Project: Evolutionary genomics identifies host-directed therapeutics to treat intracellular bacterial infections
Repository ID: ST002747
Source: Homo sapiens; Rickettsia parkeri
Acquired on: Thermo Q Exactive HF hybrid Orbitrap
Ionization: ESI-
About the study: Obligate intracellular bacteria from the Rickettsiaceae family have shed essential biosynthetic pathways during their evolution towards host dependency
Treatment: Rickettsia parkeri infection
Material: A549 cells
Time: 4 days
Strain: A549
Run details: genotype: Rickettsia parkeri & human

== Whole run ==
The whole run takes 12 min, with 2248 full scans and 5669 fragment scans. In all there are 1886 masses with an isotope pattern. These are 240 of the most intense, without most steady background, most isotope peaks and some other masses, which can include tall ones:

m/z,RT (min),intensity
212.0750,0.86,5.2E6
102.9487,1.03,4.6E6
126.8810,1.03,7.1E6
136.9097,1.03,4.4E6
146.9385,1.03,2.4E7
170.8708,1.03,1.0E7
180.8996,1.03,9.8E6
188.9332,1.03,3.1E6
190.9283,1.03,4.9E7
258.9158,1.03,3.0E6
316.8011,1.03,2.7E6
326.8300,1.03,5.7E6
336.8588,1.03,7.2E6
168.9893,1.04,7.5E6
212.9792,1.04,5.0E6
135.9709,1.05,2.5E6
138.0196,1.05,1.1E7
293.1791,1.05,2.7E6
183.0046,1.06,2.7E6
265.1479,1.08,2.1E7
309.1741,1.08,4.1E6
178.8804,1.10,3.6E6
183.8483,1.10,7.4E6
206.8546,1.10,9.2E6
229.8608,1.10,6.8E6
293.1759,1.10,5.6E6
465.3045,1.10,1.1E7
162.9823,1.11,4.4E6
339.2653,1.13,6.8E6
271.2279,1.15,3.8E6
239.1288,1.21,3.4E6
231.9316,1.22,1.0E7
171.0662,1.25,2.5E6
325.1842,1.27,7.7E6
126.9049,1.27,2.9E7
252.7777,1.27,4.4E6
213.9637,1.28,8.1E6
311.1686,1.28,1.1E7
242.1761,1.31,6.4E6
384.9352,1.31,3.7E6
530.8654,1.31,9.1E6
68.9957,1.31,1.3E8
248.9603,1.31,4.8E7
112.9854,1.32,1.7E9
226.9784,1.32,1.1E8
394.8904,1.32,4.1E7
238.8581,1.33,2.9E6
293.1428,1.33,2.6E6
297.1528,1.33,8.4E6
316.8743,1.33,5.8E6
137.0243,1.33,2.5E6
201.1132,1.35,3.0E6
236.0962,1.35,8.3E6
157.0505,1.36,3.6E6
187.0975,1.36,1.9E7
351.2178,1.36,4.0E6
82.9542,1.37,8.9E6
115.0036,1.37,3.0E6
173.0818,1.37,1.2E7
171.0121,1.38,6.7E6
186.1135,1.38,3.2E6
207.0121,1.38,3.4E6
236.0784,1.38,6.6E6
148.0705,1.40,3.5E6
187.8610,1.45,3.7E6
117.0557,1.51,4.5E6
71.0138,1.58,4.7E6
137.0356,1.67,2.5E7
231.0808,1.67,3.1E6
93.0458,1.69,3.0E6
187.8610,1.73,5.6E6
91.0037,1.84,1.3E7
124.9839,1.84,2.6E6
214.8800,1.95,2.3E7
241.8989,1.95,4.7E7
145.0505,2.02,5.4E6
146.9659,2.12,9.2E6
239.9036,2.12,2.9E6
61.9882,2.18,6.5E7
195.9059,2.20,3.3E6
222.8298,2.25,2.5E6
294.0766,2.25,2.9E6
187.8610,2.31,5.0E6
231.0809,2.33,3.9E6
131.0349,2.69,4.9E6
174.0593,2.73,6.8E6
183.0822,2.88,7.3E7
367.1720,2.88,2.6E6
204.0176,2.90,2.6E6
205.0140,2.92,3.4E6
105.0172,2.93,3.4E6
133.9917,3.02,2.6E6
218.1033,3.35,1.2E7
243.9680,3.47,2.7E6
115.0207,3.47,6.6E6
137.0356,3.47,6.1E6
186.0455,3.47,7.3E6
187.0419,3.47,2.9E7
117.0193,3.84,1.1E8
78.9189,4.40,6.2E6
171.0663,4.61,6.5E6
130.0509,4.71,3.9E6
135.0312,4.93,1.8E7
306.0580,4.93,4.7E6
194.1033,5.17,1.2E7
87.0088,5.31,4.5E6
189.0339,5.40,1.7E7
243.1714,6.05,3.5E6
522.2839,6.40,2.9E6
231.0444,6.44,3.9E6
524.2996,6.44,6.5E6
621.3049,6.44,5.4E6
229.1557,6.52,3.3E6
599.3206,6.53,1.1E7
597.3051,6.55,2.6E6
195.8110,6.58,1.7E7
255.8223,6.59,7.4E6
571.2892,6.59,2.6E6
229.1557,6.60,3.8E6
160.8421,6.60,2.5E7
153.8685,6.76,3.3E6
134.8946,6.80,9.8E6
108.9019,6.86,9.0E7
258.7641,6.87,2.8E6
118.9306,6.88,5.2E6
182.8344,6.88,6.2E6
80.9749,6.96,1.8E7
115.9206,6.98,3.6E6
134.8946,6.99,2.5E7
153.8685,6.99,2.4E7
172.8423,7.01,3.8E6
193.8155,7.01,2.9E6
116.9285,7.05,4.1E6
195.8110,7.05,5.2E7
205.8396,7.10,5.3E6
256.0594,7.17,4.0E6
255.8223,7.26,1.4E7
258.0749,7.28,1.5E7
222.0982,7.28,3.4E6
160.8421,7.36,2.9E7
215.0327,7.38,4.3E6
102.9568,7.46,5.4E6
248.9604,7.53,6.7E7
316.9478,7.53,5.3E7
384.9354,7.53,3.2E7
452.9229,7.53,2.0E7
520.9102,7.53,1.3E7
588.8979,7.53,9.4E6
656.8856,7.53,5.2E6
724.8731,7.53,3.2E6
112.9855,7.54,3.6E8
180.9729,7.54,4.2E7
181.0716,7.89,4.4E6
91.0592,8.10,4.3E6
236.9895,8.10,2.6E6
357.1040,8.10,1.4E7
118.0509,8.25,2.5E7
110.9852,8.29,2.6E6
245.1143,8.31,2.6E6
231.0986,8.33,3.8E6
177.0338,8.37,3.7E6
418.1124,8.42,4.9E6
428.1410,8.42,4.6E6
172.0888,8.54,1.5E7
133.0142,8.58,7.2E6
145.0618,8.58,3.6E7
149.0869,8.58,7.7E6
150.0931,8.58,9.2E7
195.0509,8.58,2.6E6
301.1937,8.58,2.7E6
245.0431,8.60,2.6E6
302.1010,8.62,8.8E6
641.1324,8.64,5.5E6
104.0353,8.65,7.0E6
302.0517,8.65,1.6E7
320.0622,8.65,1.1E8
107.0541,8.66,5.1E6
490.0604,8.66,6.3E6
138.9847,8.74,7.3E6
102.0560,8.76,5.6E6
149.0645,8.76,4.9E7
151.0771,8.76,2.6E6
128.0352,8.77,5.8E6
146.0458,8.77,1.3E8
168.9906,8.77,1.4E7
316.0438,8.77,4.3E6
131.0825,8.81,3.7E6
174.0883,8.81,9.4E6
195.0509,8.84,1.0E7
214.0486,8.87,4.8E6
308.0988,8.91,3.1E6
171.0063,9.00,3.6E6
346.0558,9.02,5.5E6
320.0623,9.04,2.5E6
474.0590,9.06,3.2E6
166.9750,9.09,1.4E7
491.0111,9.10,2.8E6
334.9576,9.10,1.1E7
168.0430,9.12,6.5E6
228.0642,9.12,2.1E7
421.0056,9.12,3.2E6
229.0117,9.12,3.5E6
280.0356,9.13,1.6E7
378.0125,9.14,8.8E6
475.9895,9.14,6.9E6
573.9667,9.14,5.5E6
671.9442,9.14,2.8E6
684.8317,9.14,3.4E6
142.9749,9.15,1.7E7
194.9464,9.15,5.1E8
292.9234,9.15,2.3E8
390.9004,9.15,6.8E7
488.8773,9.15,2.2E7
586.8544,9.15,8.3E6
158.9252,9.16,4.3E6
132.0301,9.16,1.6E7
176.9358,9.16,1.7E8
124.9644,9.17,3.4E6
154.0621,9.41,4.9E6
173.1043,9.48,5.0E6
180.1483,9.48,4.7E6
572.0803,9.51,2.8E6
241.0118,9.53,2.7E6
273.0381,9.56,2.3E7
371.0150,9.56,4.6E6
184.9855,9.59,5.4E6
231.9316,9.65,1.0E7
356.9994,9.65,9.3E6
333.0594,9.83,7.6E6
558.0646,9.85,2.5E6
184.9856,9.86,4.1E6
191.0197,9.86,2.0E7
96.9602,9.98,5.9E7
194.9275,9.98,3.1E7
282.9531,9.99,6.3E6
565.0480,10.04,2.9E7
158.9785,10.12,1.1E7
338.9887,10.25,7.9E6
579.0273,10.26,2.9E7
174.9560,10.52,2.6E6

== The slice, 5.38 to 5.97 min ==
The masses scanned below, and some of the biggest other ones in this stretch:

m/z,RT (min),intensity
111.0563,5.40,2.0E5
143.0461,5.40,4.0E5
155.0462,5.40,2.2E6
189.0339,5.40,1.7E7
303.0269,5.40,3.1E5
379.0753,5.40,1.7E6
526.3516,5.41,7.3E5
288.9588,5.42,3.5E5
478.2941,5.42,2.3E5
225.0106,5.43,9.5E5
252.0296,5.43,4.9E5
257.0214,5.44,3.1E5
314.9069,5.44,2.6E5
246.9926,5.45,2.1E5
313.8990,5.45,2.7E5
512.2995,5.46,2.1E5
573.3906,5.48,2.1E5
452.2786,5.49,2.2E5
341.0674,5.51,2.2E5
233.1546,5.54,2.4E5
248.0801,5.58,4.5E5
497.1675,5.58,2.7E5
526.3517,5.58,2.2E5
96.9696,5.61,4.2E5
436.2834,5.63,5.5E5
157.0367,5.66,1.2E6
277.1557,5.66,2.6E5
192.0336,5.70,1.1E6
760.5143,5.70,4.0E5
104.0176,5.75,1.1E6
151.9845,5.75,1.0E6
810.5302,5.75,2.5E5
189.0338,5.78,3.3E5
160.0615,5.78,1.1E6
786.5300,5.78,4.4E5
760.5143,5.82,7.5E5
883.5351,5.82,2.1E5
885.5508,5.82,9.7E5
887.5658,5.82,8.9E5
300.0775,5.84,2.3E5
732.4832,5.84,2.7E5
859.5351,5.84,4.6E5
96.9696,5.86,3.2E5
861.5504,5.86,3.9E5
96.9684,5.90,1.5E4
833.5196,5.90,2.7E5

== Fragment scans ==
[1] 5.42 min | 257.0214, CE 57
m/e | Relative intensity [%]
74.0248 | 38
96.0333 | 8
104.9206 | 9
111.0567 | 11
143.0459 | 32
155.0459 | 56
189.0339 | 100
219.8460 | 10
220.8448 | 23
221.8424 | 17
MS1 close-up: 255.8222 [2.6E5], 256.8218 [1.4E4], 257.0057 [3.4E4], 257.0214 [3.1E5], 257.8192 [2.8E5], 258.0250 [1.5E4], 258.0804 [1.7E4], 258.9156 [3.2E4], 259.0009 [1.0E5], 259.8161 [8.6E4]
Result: Likely formula C6H10N2O3S ([M-H+HCOONa]-, ion C7H10N2NaO5S-). Another ion of the same compound would help confirm this. Estimated probability 0.92.
Fragment ions:
  189.0339 C6H9N2O3S- (CHNaO2 lost)
  155.0459 C6H7N2O3-
  143.0459 C5H7N2O3-
  111.0567 C5H7N2O-
  74.0248 C2H4NO2-

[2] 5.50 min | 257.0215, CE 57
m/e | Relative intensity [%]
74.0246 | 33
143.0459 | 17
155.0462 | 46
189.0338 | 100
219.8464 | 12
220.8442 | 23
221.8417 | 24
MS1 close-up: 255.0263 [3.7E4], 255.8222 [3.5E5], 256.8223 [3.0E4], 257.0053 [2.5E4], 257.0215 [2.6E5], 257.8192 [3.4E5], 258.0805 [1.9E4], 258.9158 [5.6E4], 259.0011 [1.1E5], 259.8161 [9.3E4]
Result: Likely formula C6H10N2O3S ([M-H+HCOONa]-, ion C7H10N2NaO5S-). Another ion of the same compound would help confirm this. Estimated probability 0.91.
Fragment ions:
  189.0338 C6H9N2O3S- (CHNaO2 lost)
  155.0462 C6H7N2O3-
  143.0459 C5H7N2O3-
  74.0246 C2H4NO2-

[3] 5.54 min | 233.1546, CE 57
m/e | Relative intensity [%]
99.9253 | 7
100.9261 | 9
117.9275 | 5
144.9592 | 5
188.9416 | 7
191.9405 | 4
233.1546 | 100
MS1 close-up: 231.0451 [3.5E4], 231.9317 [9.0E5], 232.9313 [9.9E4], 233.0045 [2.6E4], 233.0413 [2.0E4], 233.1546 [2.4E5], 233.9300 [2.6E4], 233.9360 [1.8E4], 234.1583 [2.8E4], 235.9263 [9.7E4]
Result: Tentative composition C15H21O2-.

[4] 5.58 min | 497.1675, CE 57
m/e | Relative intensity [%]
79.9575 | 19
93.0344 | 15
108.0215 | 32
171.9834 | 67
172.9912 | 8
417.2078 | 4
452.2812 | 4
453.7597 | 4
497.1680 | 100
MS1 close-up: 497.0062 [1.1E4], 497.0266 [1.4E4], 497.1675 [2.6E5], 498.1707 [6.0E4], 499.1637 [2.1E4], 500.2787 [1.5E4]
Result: Likely formula C24H34O7S2 ([M-H]-, ion C24H33O7S2-). Estimated probability 0.99.
Fragment ions:
  497.1680 C24H33O7S2- (precursor)
  172.9912 C6H5O4S-
  171.9834 C6H4O4S-•
  108.0215 C6H4O2-•
  93.0344 C6H5O-
Ranked candidates for C24H34O7S2 [M-H]-:
  0.22 4-dodecyl-2-(4-sulfophenoxy)benzenesulfonic acid, CCCCCCCCCCCCc1ccc(S(=O)(=O)O)c(Oc2ccc(S(=O)(=O)O)cc2)c1
  0.07 2-dodecyl-4-(4-sulfophenoxy)benzenesulfonic acid, CCCCCCCCCCCCc1cc(Oc2ccc(S(=O)(=O)O)cc2)ccc1S(=O)(=O)O
  0.07 2-dodecyl-6-(4-sulfophenoxy)benzenesulfonic acid, CCCCCCCCCCCCc1cccc(Oc2ccc(S(=O)(=O)O)cc2)c1S(=O)(=O)O
  0.05 2-dodecyl-3-(2-sulfophenoxy)benzenesulfonic acid, CCCCCCCCCCCCc1c(Oc2ccccc2S(=O)(=O)O)cccc1S(=O)(=O)O
  0.04 5-dodecyl-2-(4-sulfophenoxy)benzenesulfonic acid, CCCCCCCCCCCCc1ccc(Oc2ccc(S(=O)(=O)O)cc2)c(S(=O)(=O)O)c1
  0.55 something else

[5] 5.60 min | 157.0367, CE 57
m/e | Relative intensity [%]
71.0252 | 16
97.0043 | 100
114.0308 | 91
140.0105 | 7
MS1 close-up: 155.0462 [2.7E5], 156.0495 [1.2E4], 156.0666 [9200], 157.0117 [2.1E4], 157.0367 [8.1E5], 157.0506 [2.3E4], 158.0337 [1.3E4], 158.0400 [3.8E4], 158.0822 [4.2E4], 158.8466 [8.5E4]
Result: Best structure, with high confidence: Allantoin, NC(=O)NC1N=C(O)N=C1O (C4H6N4O3, [M-H]-). Estimated probability 0.96.
Fragment ions:
  140.0105 C4H2N3O3- (NH3 lost)
  114.0308 C3H4N3O2- (HNCO lost)
  97.0043 C3HN2O2- (CH4N2O lost)
  71.0252 C2H3N2O- (C2H2N2O2 lost)
Ranked candidates for C4H6N4O3 [M-H]-:
  0.96 Allantoin, NC(=O)NC1N=C(O)N=C1O
  0.04 something else

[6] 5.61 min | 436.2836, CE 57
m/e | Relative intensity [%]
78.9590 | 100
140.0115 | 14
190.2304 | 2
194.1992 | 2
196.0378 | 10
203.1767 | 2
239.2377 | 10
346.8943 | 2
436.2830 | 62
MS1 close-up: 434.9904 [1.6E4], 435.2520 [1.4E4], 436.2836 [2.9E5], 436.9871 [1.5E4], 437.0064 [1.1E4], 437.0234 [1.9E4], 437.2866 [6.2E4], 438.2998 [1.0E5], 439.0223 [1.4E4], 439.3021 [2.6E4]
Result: Likely formula C21H44NO6P ([M-H]-, ion C21H43NO6P-). Estimated probability 1.00.
Fragment ions:
  436.2830 C21H43NO6P- (precursor)
  239.2377 C16H31O-
  196.0378 C5H11NO5P-
  140.0115 C2H7NO4P-
  78.9590 O3P-

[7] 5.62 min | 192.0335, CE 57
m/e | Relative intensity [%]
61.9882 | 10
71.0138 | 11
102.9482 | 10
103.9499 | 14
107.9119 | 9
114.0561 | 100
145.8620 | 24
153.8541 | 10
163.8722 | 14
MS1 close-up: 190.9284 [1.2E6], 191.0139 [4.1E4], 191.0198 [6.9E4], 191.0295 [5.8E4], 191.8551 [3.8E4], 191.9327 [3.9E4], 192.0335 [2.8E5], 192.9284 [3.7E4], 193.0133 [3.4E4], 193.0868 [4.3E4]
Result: Composition C6H10NO4S-; not identified further. Estimated probability 1.00. Class: Carboxylic acids and derivatives.
Fragment ions:
  114.0561 C5H8NO2- (CH2O2S lost)
  71.0138 C3H3O2-

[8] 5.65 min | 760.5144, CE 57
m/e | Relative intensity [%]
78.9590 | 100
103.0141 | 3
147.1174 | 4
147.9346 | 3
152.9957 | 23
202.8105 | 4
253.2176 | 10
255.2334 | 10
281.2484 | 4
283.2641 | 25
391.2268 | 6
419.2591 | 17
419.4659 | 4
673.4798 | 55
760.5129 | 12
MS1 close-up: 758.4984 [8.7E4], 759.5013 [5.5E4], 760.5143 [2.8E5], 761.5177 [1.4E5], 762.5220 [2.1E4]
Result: phosphatidylserine; PS 34:1; C40H76NO10P; [M-H]-.
Fragment ions:
  760.5129 C40H75NO10P- (precursor)
  673.4798 C37H70O8P- (C3H5NO2 lost)
  391.2268 C26H31O3-
  283.2641 C18H35O2-
  281.2484 C18H33O2-
  255.2334 C16H31O2-
  253.2176 C16H29O2-
  152.9957 C3H6O5P-
  78.9590 O3P-

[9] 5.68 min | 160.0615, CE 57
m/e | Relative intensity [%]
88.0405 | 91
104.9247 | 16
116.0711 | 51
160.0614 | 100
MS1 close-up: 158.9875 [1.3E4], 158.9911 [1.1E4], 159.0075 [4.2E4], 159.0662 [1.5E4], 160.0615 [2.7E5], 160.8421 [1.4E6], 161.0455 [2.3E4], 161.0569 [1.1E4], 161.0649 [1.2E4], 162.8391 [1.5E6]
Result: Composition C6H10NO4-; not identified further. Estimated probability 0.99.
Fragment ions:
  160.0614 C6H10NO4- (precursor)
  116.0711 C5H10NO2- (CO2 lost)
  88.0405 C3H6NO2- (C3H4O2 lost)

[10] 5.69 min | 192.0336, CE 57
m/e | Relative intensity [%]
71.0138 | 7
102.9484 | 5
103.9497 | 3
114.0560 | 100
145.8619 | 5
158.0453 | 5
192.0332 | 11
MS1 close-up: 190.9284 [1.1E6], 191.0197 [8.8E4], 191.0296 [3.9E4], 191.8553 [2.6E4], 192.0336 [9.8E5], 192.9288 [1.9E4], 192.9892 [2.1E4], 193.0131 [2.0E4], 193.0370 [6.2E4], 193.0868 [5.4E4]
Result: Likely formula C6H11NO4S ([M-H]-, ion C6H10NO4S-). Estimated probability 1.00. Class: Carboxylic acids and derivatives.
Fragment ions:
  192.0332 C6H10NO4S- (precursor)
  158.0453 C6H8NO4- (H2S lost)
  114.0560 C5H8NO2- (CH2O2S lost)
  71.0138 C3H3O2-
Ranked candidates for C6H11NO4S [M-H]-:
  0.16 2-(1-carboxyethylamino)-3-sulfanylpropanoic acid, CC(NC(CS)C(=O)O)C(=O)O
  0.05 2-(2-sulfanylethylamino)butanedioic acid, O=C(O)CC(NCCS)C(=O)O
  0.79 something else

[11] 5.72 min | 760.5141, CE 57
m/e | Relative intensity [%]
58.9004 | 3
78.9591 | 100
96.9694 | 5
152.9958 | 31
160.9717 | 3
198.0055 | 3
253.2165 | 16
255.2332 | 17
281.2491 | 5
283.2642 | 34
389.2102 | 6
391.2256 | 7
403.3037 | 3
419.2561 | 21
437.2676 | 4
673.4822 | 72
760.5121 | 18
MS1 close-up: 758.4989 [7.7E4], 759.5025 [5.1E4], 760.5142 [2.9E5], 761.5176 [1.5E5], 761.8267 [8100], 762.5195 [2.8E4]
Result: phosphatidylserine; PS 34:1; C40H76NO10P; [M-H]-.
Fragment ions:
  760.5121 C40H75NO10P- (precursor)
  673.4822 C37H70O8P- (C3H5NO2 lost)
  437.2676 C21H42O7P-
  419.2561 C21H40O6P-
  391.2256 C19H36O6P-
  389.2102 C19H34O6P-
  283.2642 C18H35O2-
  281.2491 C18H33O2-
  255.2332 C16H31O2-
  253.2165 C16H29O2-
  152.9958 C3H6O5P-
  96.9694 H2O4P-
  78.9591 O3P-

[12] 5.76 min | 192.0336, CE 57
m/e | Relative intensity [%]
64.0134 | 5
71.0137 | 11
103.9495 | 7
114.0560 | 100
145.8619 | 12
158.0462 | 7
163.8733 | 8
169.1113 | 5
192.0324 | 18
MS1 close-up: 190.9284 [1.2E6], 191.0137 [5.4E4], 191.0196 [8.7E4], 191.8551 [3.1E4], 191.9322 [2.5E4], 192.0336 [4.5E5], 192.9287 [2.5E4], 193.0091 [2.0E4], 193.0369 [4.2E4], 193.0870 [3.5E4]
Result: Likely formula C6H11NO4S ([M-H]-, ion C6H10NO4S-). Estimated probability 0.97.
Fragment ions:
  192.0324 C6H10NO4S- (precursor)
  158.0462 C6H8NO4- (H2S lost)
  114.0560 C5H8NO2- (CH2O2S lost)
  71.0137 C3H3O2-
Ranked candidates for C6H11NO4S [M-H]-:
  0.16 2-(1-carboxyethylamino)-3-sulfanylpropanoic acid, CC(NC(CS)C(=O)O)C(=O)O
  0.16 Lactoylcysteine, CC(O)C(=O)NC(CS)C(=O)O
  0.68 something else

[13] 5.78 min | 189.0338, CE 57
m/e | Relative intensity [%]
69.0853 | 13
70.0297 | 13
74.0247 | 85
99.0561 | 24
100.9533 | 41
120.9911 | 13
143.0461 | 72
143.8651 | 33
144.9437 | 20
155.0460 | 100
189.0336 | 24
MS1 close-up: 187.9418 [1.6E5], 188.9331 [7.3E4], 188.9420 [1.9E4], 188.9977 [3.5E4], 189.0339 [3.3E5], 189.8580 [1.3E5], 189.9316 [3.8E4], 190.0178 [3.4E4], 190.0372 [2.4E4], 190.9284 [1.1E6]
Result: Likely formula C6H10N2O3S ([M-H]-, ion C6H9N2O3S-). Estimated probability 0.96.
Fragment ions:
  189.0336 C6H9N2O3S- (precursor)
  155.0460 C6H7N2O3- (H2S lost)
  143.0461 C5H7N2O3- (CH2S lost)
  99.0561 C4H7N2O- (C2H2O2S lost)
  74.0247 C2H4NO2-
  70.0297 C3H4NO-
Ranked candidates for C6H10N2O3S [M-H]-:
  0.23 2-[[(4R)-1,3-thiazolidine-4-carbonyl]amino]acetic acid, O=C(O)CNC(=O)C1CSCN1 (in silico)
  0.77 something else

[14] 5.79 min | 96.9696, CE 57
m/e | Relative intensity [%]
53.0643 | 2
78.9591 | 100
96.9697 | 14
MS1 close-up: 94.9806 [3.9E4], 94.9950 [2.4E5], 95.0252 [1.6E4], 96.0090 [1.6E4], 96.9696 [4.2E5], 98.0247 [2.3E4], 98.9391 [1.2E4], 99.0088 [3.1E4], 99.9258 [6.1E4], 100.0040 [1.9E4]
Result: Composition H2O4P-; not identified further. Possibly formed in the source. Estimated probability 0.98.
Fragment ions:
  96.9697 H2O4P- (precursor)
  78.9591 O3P- (H2O lost)

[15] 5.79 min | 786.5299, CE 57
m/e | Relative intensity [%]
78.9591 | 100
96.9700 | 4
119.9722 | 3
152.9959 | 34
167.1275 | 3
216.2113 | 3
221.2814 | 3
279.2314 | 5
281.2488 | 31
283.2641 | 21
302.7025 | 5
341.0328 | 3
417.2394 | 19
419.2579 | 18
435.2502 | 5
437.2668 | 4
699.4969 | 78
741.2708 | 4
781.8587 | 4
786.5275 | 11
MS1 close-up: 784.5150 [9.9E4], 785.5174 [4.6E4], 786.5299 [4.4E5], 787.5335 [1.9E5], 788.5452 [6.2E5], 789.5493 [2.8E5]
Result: [M-H]- of PS 18:1_18:1, C42H78NO10P (rule-based lipid annotation).
Fragment ions:
  786.5275 C42H77NO10P- (precursor)
  699.4969 C39H72O8P- (C3H5NO2 lost)
  437.2668 C21H42O7P-
  435.2502 C21H40O7P-
  283.2641 C18H35O2-
  281.2488 C18H33O2-
  152.9959 C3H6O5P-
  96.9700 H2O4P-
  78.9591 O3P-

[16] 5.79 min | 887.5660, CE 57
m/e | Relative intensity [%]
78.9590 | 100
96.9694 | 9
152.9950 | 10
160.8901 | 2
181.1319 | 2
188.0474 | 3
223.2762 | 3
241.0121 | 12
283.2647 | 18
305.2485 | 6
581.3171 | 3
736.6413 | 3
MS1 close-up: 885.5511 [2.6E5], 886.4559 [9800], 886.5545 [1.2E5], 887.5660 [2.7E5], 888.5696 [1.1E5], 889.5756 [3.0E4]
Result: Likely formula C47H85O13P ([M-H]-, ion C47H84O13P-). Estimated probability 0.97.
Fragment ions:
  305.2485 C20H33O2-
  283.2647 C18H35O2-
  241.0121 C6H10O8P-
  152.9950 C3H6O5P-
  96.9694 H2O4P-
  78.9590 O3P-

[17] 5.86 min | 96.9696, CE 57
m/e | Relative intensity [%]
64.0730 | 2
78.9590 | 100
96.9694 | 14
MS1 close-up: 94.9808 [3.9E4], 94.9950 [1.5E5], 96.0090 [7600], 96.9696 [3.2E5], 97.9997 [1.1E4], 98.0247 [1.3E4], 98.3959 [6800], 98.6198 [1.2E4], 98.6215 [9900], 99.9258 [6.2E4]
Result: Composition H2O4P-; not identified further. Possibly formed in the source. Estimated probability 0.98.
Fragment ions:
  96.9694 H2O4P- (precursor)
  78.9590 O3P- (H2O lost)

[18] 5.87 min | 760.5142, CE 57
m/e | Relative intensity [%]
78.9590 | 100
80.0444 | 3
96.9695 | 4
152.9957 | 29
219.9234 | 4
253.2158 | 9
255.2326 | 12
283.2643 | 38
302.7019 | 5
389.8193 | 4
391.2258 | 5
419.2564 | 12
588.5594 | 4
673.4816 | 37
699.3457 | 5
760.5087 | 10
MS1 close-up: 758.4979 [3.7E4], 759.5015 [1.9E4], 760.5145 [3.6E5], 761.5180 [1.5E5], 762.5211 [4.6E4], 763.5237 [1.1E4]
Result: PS 16:1_18:0, C40H76NO10P, [M-H]-; phosphatidylserine by its class-specific fragments.
Fragment ions:
  760.5087 C40H75NO10P- (precursor)
  673.4816 C37H70O8P- (C3H5NO2 lost)
  419.2564 C21H40O6P-
  391.2258 C19H36O6P-
  283.2643 C18H35O2-
  255.2326 C16H31O2-
  152.9957 C3H6O5P-
  96.9695 H2O4P-
  78.9590 O3P-

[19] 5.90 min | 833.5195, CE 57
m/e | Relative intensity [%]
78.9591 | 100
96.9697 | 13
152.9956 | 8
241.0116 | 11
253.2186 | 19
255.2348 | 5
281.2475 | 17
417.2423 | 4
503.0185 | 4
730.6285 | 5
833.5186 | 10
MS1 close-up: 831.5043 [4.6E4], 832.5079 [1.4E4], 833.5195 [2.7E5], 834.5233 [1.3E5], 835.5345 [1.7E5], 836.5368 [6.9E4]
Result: Likely formula C43H79O13P ([M-H]-, ion C43H78O13P-). Estimated probability 0.96.
Fragment ions:
  833.5186 C43H78O13P- (precursor)
  281.2475 C18H33O2-
  241.0116 C6H10O8P-
  152.9956 C3H6O5P-
  96.9697 H2O4P-
  78.9591 O3P-

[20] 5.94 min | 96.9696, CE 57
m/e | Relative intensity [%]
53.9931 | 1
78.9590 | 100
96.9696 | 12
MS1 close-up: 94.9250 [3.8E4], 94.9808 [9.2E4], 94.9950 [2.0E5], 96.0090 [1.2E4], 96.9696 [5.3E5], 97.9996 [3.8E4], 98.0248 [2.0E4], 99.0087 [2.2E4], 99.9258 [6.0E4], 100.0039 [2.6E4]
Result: Composition H2O4P-; not identified further. Possibly formed in the source. Estimated probability 0.98.
Fragment ions:
  96.9696 H2O4P- (precursor)
  78.9590 O3P- (H2O lost)

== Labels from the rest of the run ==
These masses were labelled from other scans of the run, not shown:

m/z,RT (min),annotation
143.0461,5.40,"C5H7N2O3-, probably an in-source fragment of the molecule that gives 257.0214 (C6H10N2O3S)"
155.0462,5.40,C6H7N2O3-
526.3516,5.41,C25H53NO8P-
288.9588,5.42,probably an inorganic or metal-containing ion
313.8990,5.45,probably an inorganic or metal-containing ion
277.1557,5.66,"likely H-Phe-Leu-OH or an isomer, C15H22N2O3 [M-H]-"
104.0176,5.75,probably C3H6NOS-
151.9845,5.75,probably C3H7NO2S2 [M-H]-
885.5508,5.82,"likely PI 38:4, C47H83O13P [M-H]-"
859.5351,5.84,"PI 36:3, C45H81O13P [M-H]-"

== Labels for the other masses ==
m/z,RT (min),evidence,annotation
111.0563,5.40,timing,probably an in-source fragment of the molecule that gives 257.0214 (C6H10N2O3S)
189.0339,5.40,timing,probably [M-H]- of the molecule that gives 257.0214 (C6H10N2O3S)
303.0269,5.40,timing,probably [M+CF3COO]- of the molecule that gives 257.0214 (C6H10N2O3S)
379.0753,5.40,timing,probably [2M-H]- of the molecule that gives 257.0214 (C6H10N2O3S)
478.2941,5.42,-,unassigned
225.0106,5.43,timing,probably [M+Cl]- of the molecule that gives 257.0214 (C6H10N2O3S)
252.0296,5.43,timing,probably [M+NO3]- of the molecule that gives 257.0214 (C6H10N2O3S)
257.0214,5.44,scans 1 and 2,probably C6H10N2O3S [M-H+HCOONa]-
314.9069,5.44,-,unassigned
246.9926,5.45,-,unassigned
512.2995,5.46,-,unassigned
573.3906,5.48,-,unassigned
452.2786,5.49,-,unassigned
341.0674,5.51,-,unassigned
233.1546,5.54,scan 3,tentatively C15H21O2-
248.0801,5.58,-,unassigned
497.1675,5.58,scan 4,probably C24H34O7S2 [M-H]-
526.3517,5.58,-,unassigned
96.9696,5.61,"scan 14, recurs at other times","probably H2O4P- (perhaps background, or a peak's tail)"
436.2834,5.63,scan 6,probably C21H44NO6P [M-H]-
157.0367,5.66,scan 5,"Allantoin, C4H6N4O3 [M-H]-"
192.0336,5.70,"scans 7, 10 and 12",probably C6H11NO4S [M-H]-
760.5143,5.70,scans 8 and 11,"PS 34:1, C40H76NO10P [M-H]-"
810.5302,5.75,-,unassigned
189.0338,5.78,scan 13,probably C6H10N2O3S [M-H]-
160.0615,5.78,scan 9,C6H10NO4-
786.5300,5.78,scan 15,"PS 18:1_18:1, C42H78NO10P [M-H]-"
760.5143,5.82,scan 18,"PS 16:1_18:0, C40H76NO10P [M-H]-"
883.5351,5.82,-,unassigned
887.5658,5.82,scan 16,probably C47H85O13P [M-H]-
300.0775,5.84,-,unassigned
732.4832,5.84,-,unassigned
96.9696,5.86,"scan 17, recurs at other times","probably H2O4P- (perhaps background, or a peak's tail)"
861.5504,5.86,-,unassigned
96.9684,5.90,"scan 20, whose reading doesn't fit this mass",unassigned
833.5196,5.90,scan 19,probably C43H79O13P [M-H]-

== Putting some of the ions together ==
- At 5.44 min, 8 masses probably come from one molecule, C6H10N2O3S: 257.0214 [M-H+HCOONa]-, 189.0339 [M-H]-, 225.0106 [M+Cl]-, 252.0296 [M+NO3]-, 303.0269 [M+CF3COO]-, 379.0753 [2M-H]-, 111.0563 fragment and 143.0461 fragment.